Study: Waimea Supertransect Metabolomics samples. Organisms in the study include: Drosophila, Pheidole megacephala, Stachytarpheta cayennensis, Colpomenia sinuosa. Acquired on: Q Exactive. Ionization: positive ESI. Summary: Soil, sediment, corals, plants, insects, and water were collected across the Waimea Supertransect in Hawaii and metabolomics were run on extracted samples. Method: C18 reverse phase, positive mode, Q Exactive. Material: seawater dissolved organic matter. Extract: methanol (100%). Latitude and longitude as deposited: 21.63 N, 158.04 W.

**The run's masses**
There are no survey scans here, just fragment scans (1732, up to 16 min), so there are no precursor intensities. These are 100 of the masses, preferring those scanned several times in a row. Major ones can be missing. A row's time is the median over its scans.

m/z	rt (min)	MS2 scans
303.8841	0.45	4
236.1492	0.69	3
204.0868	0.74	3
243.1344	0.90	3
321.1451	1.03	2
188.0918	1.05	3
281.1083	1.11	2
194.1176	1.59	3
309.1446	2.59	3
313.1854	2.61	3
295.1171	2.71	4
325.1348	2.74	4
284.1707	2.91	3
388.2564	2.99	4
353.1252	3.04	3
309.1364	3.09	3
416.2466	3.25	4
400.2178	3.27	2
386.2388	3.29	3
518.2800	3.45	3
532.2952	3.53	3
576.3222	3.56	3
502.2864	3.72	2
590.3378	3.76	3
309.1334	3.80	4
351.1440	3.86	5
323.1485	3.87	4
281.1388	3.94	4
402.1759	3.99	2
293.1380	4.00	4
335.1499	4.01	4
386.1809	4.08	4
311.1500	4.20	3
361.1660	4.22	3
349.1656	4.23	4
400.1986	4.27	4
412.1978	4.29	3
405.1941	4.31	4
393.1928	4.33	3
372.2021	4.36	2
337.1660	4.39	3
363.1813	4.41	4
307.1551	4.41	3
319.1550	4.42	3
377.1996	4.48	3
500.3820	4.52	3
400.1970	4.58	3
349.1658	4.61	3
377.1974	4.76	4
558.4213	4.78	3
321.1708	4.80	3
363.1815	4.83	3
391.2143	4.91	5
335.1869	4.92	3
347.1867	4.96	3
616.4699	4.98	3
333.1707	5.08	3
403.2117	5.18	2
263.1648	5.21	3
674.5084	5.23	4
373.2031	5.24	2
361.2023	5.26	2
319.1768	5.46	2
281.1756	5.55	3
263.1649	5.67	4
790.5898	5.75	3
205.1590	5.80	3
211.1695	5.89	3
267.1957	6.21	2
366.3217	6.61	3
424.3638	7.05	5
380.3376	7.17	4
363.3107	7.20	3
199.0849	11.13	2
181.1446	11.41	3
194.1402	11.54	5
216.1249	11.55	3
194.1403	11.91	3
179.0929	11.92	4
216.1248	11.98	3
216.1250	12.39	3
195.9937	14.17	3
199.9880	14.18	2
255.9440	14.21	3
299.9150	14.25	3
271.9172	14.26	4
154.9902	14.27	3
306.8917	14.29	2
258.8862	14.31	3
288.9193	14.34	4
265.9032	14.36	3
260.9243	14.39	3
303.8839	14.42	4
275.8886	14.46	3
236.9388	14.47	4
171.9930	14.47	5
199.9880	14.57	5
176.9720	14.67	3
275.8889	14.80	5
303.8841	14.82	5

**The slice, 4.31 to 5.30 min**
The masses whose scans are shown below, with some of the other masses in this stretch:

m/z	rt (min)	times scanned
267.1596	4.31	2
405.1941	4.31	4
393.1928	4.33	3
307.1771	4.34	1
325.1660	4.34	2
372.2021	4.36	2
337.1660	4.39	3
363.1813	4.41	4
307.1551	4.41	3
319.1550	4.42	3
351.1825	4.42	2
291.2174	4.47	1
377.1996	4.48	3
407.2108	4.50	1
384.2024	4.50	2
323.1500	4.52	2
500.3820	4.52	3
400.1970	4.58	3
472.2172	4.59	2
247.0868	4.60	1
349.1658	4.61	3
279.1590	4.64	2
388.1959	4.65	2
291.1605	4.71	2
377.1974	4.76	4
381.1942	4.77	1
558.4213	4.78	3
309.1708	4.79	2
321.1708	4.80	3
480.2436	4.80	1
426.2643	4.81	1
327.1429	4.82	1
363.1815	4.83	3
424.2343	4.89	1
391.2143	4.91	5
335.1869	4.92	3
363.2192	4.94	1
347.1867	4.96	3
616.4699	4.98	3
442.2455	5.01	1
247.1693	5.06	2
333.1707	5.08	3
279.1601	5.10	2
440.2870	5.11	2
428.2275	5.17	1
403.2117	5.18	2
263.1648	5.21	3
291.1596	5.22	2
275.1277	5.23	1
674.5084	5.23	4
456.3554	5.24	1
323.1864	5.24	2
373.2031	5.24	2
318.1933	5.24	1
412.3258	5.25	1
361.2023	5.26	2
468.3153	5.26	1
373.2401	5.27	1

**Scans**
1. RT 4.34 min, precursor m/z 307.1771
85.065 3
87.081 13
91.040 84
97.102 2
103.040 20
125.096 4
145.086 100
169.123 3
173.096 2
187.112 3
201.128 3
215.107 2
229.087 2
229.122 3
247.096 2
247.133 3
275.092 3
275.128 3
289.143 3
Tentative composition C14H27O7+. Possibly formed in the source. Confidence 0.62.
Peak formulas, by exact mass:
- 145.086 = C7H13O3+
- 103.040 = C4H7O3+
- 91.040 = C3H7O3+
- 87.081 = C5H11O+

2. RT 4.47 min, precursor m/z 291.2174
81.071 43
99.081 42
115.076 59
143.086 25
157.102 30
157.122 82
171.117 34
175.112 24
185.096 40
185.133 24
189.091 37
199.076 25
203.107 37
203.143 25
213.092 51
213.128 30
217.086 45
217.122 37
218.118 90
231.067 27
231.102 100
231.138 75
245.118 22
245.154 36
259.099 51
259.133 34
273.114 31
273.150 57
By mass alone: 115.076 C6H11O2+, 99.081 C6H11O+, 81.071 C6H9+. No confident formula. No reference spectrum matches.

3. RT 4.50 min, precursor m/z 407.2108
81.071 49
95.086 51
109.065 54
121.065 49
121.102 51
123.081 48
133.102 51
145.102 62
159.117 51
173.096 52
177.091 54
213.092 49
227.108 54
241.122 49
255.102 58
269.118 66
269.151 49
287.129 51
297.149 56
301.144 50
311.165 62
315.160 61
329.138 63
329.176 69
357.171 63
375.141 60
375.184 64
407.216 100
Tentative composition C18H32NO9+. What was isolated is the M+1 isotope of that ion. Confidence 0.73.

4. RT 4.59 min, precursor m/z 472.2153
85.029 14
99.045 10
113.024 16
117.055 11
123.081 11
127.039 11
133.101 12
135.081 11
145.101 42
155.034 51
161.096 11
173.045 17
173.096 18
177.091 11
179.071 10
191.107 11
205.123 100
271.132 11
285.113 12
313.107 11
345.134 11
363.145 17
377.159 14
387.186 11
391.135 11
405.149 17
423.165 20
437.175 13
C22H34NO10+; most likely C22H30O10 as [M+NH4]+. No structure assigned. Confidence 0.84.
Peak formulas, by exact mass:
- 423.165 = C21H27O9+
- 363.145 = C19H23O7+
- 345.134 = C19H21O6+
- 205.123 = C13H17O2+
- 191.107 = C12H15O2+
- 179.071 = C10H11O3+
- 177.091 = C11H13O2+
- 173.096 = C12H13O+
- 173.045 = C7H9O5+
- 161.096 = C11H13O+
- 155.034 = C7H7O4+
- 145.101 = C11H13+
- 135.081 = C9H11O+
- 133.101 = C10H13+
- 127.039 = C6H7O3+
- 123.081 = C8H11O+
- 117.055 = C5H9O3+
- 113.024 = C5H5O3+
- 99.045 = C5H7O2+
- 85.029 = C4H5O2+

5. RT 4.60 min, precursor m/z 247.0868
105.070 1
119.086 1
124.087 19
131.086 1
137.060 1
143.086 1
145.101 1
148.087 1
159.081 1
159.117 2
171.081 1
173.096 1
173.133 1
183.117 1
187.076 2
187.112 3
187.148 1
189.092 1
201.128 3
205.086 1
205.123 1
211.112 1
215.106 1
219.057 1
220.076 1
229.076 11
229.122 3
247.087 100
Losses from the precursor: H2O to 229.076. By mass alone: 159.117 C12H15+, 145.101 C11H13+, 131.086 C10H11+, 124.087 C6H10N3+. No confident formula. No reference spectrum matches.

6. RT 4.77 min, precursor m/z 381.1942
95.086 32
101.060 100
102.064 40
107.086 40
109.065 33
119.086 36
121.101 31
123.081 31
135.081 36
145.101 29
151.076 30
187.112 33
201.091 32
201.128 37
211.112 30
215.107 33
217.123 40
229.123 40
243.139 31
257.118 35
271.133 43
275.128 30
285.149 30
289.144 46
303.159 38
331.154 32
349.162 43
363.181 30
By mass alone: 145.101 C11H13+, 123.081 C8H11O+, 121.101 C9H13+, 119.086 C9H11+, 109.065 C7H9O+, 107.086 C8H11+, 101.060 C5H9O2+, 95.086 C7H11+. No confident formula. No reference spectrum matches.

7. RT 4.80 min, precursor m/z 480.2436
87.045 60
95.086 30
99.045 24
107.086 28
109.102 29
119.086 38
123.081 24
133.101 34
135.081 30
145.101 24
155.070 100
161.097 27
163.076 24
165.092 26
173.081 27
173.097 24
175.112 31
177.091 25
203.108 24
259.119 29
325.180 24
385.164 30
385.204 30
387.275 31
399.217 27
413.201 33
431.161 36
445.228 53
C21H38NO11+; most likely C21H34O11 as [M+NH4]+. No structure assigned. This scan alone may not settle the call. Confidence 0.84.
Peak formulas, by exact mass:
- 259.119 = C12H19O6+
- 203.108 = C13H15O2+
- 177.091 = C11H13O2+
- 175.112 = C12H15O+
- 173.097 = C12H13O+
- 173.081 = C8H13O4+
- 165.092 = C10H13O2+
- 163.076 = C10H11O2+
- 161.097 = C11H13O+
- 155.070 = C8H11O3+
- 145.101 = C11H13+
- 135.081 = C9H11O+
- 133.101 = C10H13+
- 123.081 = C8H11O+
- 119.086 = C9H11+
- 109.102 = C8H13+
- 107.086 = C8H11+
- 99.045 = C5H7O2+
- 95.086 = C7H11+
- 87.045 = C4H7O2+
Structure candidates for C21H34O11 [M+NH4]+, most likely first:
- COC(=O)CC(C)OC(=O)CC(C)OC(=O)CC(C)OC(=O)CC(C)OC(=O)CC(C)O (in silico), p=0.15
- other, p=0.85

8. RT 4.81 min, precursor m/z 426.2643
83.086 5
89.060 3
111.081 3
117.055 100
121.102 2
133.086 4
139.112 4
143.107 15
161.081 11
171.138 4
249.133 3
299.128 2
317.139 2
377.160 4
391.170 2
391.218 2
Tentative composition C26H36NO4+. This ion alone may not settle the call. Confidence 0.59.
Peak formulas, by exact mass:
- 161.081 = C7H13O4+
- 143.107 = C8H15O2+
- 139.112 = C9H15O+
- 117.055 = C5H9O3+
- 83.086 = C6H11+

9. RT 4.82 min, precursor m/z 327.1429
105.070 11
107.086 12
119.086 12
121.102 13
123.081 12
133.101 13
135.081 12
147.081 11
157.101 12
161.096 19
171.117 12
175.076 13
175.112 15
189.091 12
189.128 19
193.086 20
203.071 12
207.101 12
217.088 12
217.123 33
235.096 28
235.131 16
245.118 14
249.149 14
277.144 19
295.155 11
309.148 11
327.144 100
Tentative composition C16H23O7+. Confidence 0.78.
Peak formulas, by exact mass:
- 327.144 = precursor
- 249.149 = C15H21O3+
- 245.118 = C15H17O3+
- 217.123 = C14H17O2+
- 193.086 = C11H13O3+
- 189.128 = C13H17O+
- 189.091 = C12H13O2+
- 175.112 = C12H15O+
- 175.076 = C11H11O2+
- 171.117 = C13H15+
- 161.096 = C11H13O+
- 157.101 = C12H13+
- 147.081 = C10H11O+
- 135.081 = C9H11O+
- 133.101 = C10H13+
- 123.081 = C8H11O+
- 121.102 = C9H13+
- 119.086 = C9H11+
- 107.086 = C8H11+
- 105.070 = C8H9+

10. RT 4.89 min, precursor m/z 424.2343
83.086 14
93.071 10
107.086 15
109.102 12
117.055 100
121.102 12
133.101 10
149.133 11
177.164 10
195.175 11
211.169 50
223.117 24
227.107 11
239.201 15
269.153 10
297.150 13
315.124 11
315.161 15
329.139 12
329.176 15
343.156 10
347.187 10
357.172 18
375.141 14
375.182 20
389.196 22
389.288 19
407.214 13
C22H34NO7+; most likely C22H30O7 as [M+NH4]+. No structure assigned. Confidence 0.83.
Peak formulas, by exact mass:
- 389.196 = C22H29O6+
- 375.182 = C21H27O6+
- 357.172 = C21H25O5+
- 347.187 = C20H27O5+
- 343.156 = C20H23O5+
- 329.176 = C20H25O4+
- 329.139 = C19H21O5+
- 315.161 = C19H23O4+
- 297.150 = C19H21O3+
- 239.201 = C15H27O2+
- 227.107 = C15H15O2+
- 211.169 = C13H23O2+
- 195.175 = C13H23O+
- 177.164 = C13H21+
- 149.133 = C11H17+
- 133.101 = C10H13+
- 121.102 = C9H13+
- 117.055 = C5H9O3+
- 109.102 = C8H13+
- 107.086 = C8H11+
- 93.071 = C7H9+
- 83.086 = C6H11+
Structure candidates for C22H30O7 [M+NH4]+, most likely first:
- COC1=CC(C)C2CC3OC(=O)CC4C(C)(O)C5OCOC5C(C2(C)C1=O)C34C, p=0.20
- other, p=0.80

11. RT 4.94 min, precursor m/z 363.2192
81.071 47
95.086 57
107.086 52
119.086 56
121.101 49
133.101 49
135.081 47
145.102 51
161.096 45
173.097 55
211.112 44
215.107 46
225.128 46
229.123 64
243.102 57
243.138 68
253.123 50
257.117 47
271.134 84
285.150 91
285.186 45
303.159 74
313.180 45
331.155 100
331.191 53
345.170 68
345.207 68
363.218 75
Composition C21H31O5+; not identified further. Confidence 1.00.
Peak formulas, by exact mass:
- 363.218 = precursor
- 345.207 = C21H29O4+
- 331.191 = C20H27O4+
- 313.180 = C20H25O3+
- 303.159 = C18H23O4+
- 285.186 = C19H25O2+
- 285.150 = C18H21O3+
- 243.138 = C16H19O2+
- 229.123 = C15H17O2+
- 215.107 = C14H15O2+
- 173.097 = C12H13O+
- 161.096 = C11H13O+
- 145.102 = C11H13+
- 135.081 = C9H11O+
- 133.101 = C10H13+
- 121.101 = C9H13+
- 119.086 = C9H11+
- 107.086 = C8H11+
- 95.086 = C7H11+
- 81.071 = C6H9+

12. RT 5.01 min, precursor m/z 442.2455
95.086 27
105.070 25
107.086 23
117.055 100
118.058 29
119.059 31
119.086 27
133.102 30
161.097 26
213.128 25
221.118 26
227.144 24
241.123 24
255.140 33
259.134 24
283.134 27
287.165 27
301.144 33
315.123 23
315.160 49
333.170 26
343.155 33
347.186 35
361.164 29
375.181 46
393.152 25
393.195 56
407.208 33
Losses from the precursor: H2O + NH3 to 407.208. By mass alone: 133.102 C10H13+, 119.086 C9H11+, 117.055 C5H9O3+, 107.086 C8H11+, 105.070 C8H9+, 95.086 C7H11+. No confident formula. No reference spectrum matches.

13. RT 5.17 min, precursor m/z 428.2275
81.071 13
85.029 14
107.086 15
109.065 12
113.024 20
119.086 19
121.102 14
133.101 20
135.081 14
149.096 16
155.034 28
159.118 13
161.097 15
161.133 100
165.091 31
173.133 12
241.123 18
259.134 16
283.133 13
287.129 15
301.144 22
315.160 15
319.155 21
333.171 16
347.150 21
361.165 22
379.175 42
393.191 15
Tentative composition C21H34NO8+. Confidence 0.60.
Peak formulas, by exact mass:
- 393.191 = C21H29O7+
- 379.175 = C20H27O7+
- 361.165 = C20H25O6+
- 347.150 = C19H23O6+
- 333.171 = C19H25O5+
- 319.155 = C18H23O5+
- 315.160 = C19H23O4+
- 301.144 = C18H21O4+
- 283.133 = C18H19O3+
- 173.133 = C13H17+
- 165.091 = C10H13O2+
- 161.133 = C12H17+
- 161.097 = C11H13O+
- 159.118 = C12H15+
- 155.034 = C7H7O4+
- 149.096 = C10H13O+
- 135.081 = C9H11O+
- 133.101 = C10H13+
- 121.102 = C9H13+
- 119.086 = C9H11+
- 113.024 = C5H5O3+
- 109.065 = C7H9O+
- 107.086 = C8H11+
- 85.029 = C4H5O2+
- 81.071 = C6H9+

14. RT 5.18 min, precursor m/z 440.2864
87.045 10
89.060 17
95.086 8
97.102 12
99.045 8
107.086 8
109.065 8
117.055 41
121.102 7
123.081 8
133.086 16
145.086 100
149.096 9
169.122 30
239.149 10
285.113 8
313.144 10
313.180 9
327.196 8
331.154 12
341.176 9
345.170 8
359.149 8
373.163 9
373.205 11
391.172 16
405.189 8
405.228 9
C20H42NO9+; most likely C20H38O9 as [M+NH4]+. No structure assigned. This scan alone may not settle the call. Confidence 0.87.
Peak formulas, by exact mass:
- 239.149 = C10H23O6+
- 169.122 = C10H17O2+
- 149.096 = C10H13O+
- 145.086 = C7H13O3+
- 133.086 = C6H13O3+
- 123.081 = C8H11O+
- 121.102 = C9H13+
- 117.055 = C5H9O3+
- 109.065 = C7H9O+
- 107.086 = C8H11+
- 99.045 = C5H7O2+
- 97.102 = C7H13+
- 95.086 = C7H11+
- 89.060 = C4H9O2+
- 87.045 = C4H7O2+

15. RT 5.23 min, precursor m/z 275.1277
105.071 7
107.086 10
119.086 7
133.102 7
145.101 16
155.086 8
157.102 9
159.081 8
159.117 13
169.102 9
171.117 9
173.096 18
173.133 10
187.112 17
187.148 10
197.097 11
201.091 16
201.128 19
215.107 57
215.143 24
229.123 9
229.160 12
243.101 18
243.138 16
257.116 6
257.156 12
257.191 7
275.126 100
Losses from the precursor: CH2O2 to 229.123, C2H4O2 to 215.107, C2H2O3 to 201.128. By mass alone: 173.133 C13H17+, 171.117 C13H15+, 169.102 C13H13+, 159.117 C12H15+, 157.102 C12H13+, 155.086 C12H11+, 145.101 C11H13+, 133.102 C10H13+, 119.086 C9H11+, 107.086 C8H11+, 105.071 C8H9+. No confident formula. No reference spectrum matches.

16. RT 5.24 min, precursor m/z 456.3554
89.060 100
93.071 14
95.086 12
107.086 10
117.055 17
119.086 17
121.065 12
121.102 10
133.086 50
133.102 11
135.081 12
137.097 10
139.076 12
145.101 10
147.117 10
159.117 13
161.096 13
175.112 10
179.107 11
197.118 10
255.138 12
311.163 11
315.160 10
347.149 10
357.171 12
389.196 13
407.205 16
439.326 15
By mass alone: 159.117 C12H15+, 147.117 C11H15+, 145.101 C11H13+, 137.097 C9H13O+, 133.102 C10H13+, 121.102 C9H13+, 121.065 C8H9O+, 119.086 C9H11+, 117.055 C5H9O3+, 107.086 C8H11+, 95.086 C7H11+, 93.071 C7H9+, 89.060 C4H9O2+. Often a marker: 89.060 (polyethylene glycol unit); isomers are possible. No confident formula. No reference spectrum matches.

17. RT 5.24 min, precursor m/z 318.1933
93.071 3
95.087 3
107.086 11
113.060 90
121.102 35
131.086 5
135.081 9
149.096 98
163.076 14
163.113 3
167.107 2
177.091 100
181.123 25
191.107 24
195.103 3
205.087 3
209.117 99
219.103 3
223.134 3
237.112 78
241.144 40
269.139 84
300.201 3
C15H28NO6+; most likely C15H24O6 as [M+NH4]+. No structure assigned. Confidence 1.00.
Peak formulas, by exact mass:
- 269.139 = C14H21O5+
- 241.144 = C13H21O4+
- 237.112 = C13H17O4+
- 209.117 = C12H17O3+
- 191.107 = C12H15O2+
- 181.123 = C11H17O2+
- 163.076 = C10H11O2+
- 149.096 = C10H13O+
- 135.081 = C9H11O+
- 131.086 = C10H11+
- 121.102 = C9H13+
- 113.060 = C6H9O2+
- 107.086 = C8H11+

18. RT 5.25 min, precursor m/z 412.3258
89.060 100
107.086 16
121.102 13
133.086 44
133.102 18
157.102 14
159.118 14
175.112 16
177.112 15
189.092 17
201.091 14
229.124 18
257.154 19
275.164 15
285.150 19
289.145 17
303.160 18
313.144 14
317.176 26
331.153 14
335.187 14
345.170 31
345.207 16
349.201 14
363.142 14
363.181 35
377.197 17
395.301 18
Tentative composition C20H46NO7+. Confidence 0.51.
Peak formulas, by exact mass:
- 395.301 = C20H43O7+
- 177.112 = C8H17O4+
- 175.112 = C12H15O+
- 159.118 = C12H15+
- 157.102 = C12H13+
- 133.102 = C10H13+
- 133.086 = C6H13O3+
- 121.102 = C9H13+
- 107.086 = C8H11+
- 89.060 = C4H9O2+

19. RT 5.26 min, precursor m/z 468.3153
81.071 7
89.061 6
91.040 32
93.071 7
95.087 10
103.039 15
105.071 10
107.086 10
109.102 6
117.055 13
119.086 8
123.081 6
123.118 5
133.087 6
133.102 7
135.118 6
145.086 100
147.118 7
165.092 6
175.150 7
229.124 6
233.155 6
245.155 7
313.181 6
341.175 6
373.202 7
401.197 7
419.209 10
Ranked ion formulas (unconfirmed): C26H46NO4S+ 0.72. If right, neutral C26H45NO4S, [M+H]+. Under C26H46NO4S+: assigned product ions: 245.155 C16H21O2+, 233.155 C15H21O2+, 229.124 C15H17O2+, 175.150 C13H19+, 165.092 C10H13O2+, 147.118 C11H15+, 145.086 C7H13O3+, 135.118 C10H15+, 133.102 C10H13+, 123.118 C9H15+, 123.081 C8H11O+, 119.086 C9H11+, 117.055 C5H9O3+, 109.102 C8H13+, 107.086 C8H11+, 105.071 C8H9+, 103.039 C4H7O3+, 95.087 C7H11+, 93.071 C7H9+, 91.040 C3H7O3+, 81.071 C6H9+. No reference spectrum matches.

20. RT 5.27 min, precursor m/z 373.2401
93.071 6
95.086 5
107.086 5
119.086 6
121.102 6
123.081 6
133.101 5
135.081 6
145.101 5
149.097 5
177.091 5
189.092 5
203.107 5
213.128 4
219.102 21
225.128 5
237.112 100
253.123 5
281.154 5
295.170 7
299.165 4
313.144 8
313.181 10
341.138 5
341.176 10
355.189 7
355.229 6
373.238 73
Tentative composition C23H33O4+. Confidence 0.78.
Peak formulas, by exact mass:
- 373.238 = precursor
- 355.229 = C23H31O3+
- 313.181 = C20H25O3+
- 299.165 = C19H23O3+
- 295.170 = C20H23O2+
- 237.112 = C13H17O4+
- 225.128 = C16H17O+
- 219.102 = C13H15O3+
- 213.128 = C15H17O+
- 203.107 = C13H15O2+
- 189.092 = C12H13O2+
- 177.091 = C11H13O2+
- 149.097 = C10H13O+
- 145.101 = C11H13+
- 135.081 = C9H11O+
- 133.101 = C10H13+
- 123.081 = C8H11O+
- 121.102 = C9H13+
- 119.086 = C9H11+
- 107.086 = C8H11+
- 95.086 = C7H11+
- 93.071 = C7H9+

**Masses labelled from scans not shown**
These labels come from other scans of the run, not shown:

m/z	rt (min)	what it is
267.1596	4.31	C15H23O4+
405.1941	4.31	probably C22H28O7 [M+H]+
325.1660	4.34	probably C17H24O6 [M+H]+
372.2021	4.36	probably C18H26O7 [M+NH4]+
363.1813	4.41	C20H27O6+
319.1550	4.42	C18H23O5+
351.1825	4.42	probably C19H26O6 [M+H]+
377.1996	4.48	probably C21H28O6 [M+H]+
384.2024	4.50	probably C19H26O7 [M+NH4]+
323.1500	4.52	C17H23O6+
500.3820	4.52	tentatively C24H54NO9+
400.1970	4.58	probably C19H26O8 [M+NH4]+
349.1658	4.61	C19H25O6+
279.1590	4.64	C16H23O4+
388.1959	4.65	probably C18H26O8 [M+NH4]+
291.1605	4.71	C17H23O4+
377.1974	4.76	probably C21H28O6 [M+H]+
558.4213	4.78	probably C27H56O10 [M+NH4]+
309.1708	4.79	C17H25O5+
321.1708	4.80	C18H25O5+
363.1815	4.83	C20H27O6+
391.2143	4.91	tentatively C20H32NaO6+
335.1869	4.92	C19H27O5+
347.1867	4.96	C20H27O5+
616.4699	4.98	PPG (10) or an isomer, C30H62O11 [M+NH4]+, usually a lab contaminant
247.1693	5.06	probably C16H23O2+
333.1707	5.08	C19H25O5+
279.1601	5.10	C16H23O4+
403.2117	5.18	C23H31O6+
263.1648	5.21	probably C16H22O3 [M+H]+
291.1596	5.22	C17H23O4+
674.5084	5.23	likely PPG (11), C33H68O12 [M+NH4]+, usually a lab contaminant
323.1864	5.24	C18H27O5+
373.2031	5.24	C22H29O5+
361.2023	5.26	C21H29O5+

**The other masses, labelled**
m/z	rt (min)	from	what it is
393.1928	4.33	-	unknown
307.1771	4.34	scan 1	tentatively C14H27O7+
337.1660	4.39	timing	probably [M+H-H2O]+ of the molecule that gives 372.2021 (C18H26O7)
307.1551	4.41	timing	probably [M+H-H2O]+ of the molecule that gives 325.1660 (C17H24O6)
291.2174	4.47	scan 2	unknown
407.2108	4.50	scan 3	perhaps an isotope peak of C18H32NO9+
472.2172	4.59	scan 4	probably C22H30O10 [M+NH4]+
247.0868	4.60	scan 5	unknown
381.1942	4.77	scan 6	unknown
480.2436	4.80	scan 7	probably C21H34O11 [M+NH4]+
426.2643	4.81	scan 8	tentatively C26H36NO4+
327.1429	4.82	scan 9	tentatively C16H23O7+
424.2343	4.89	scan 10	probably C22H30O7 [M+NH4]+
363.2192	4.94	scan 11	C21H31O5+
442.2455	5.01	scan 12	unknown
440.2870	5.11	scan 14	probably C20H38O9 [M+NH4]+
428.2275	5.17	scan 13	tentatively C21H34NO8+
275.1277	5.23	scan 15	unknown
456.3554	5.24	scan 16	unknown
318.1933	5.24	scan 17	probably C15H24O6 [M+NH4]+
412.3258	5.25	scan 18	tentatively C20H46NO7+
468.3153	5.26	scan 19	unknown
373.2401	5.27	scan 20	tentatively C23H33O4+

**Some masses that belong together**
- At 4.34 min, 2 masses probably come from one molecule, C17H24O6: 325.1660 [M+H]+ and 307.1551 [M+H-H2O]+.
- At 4.36 min, 2 masses probably come from one molecule, C18H26O7: 372.2021 [M+NH4]+ and 337.1660 [M+H-H2O]+.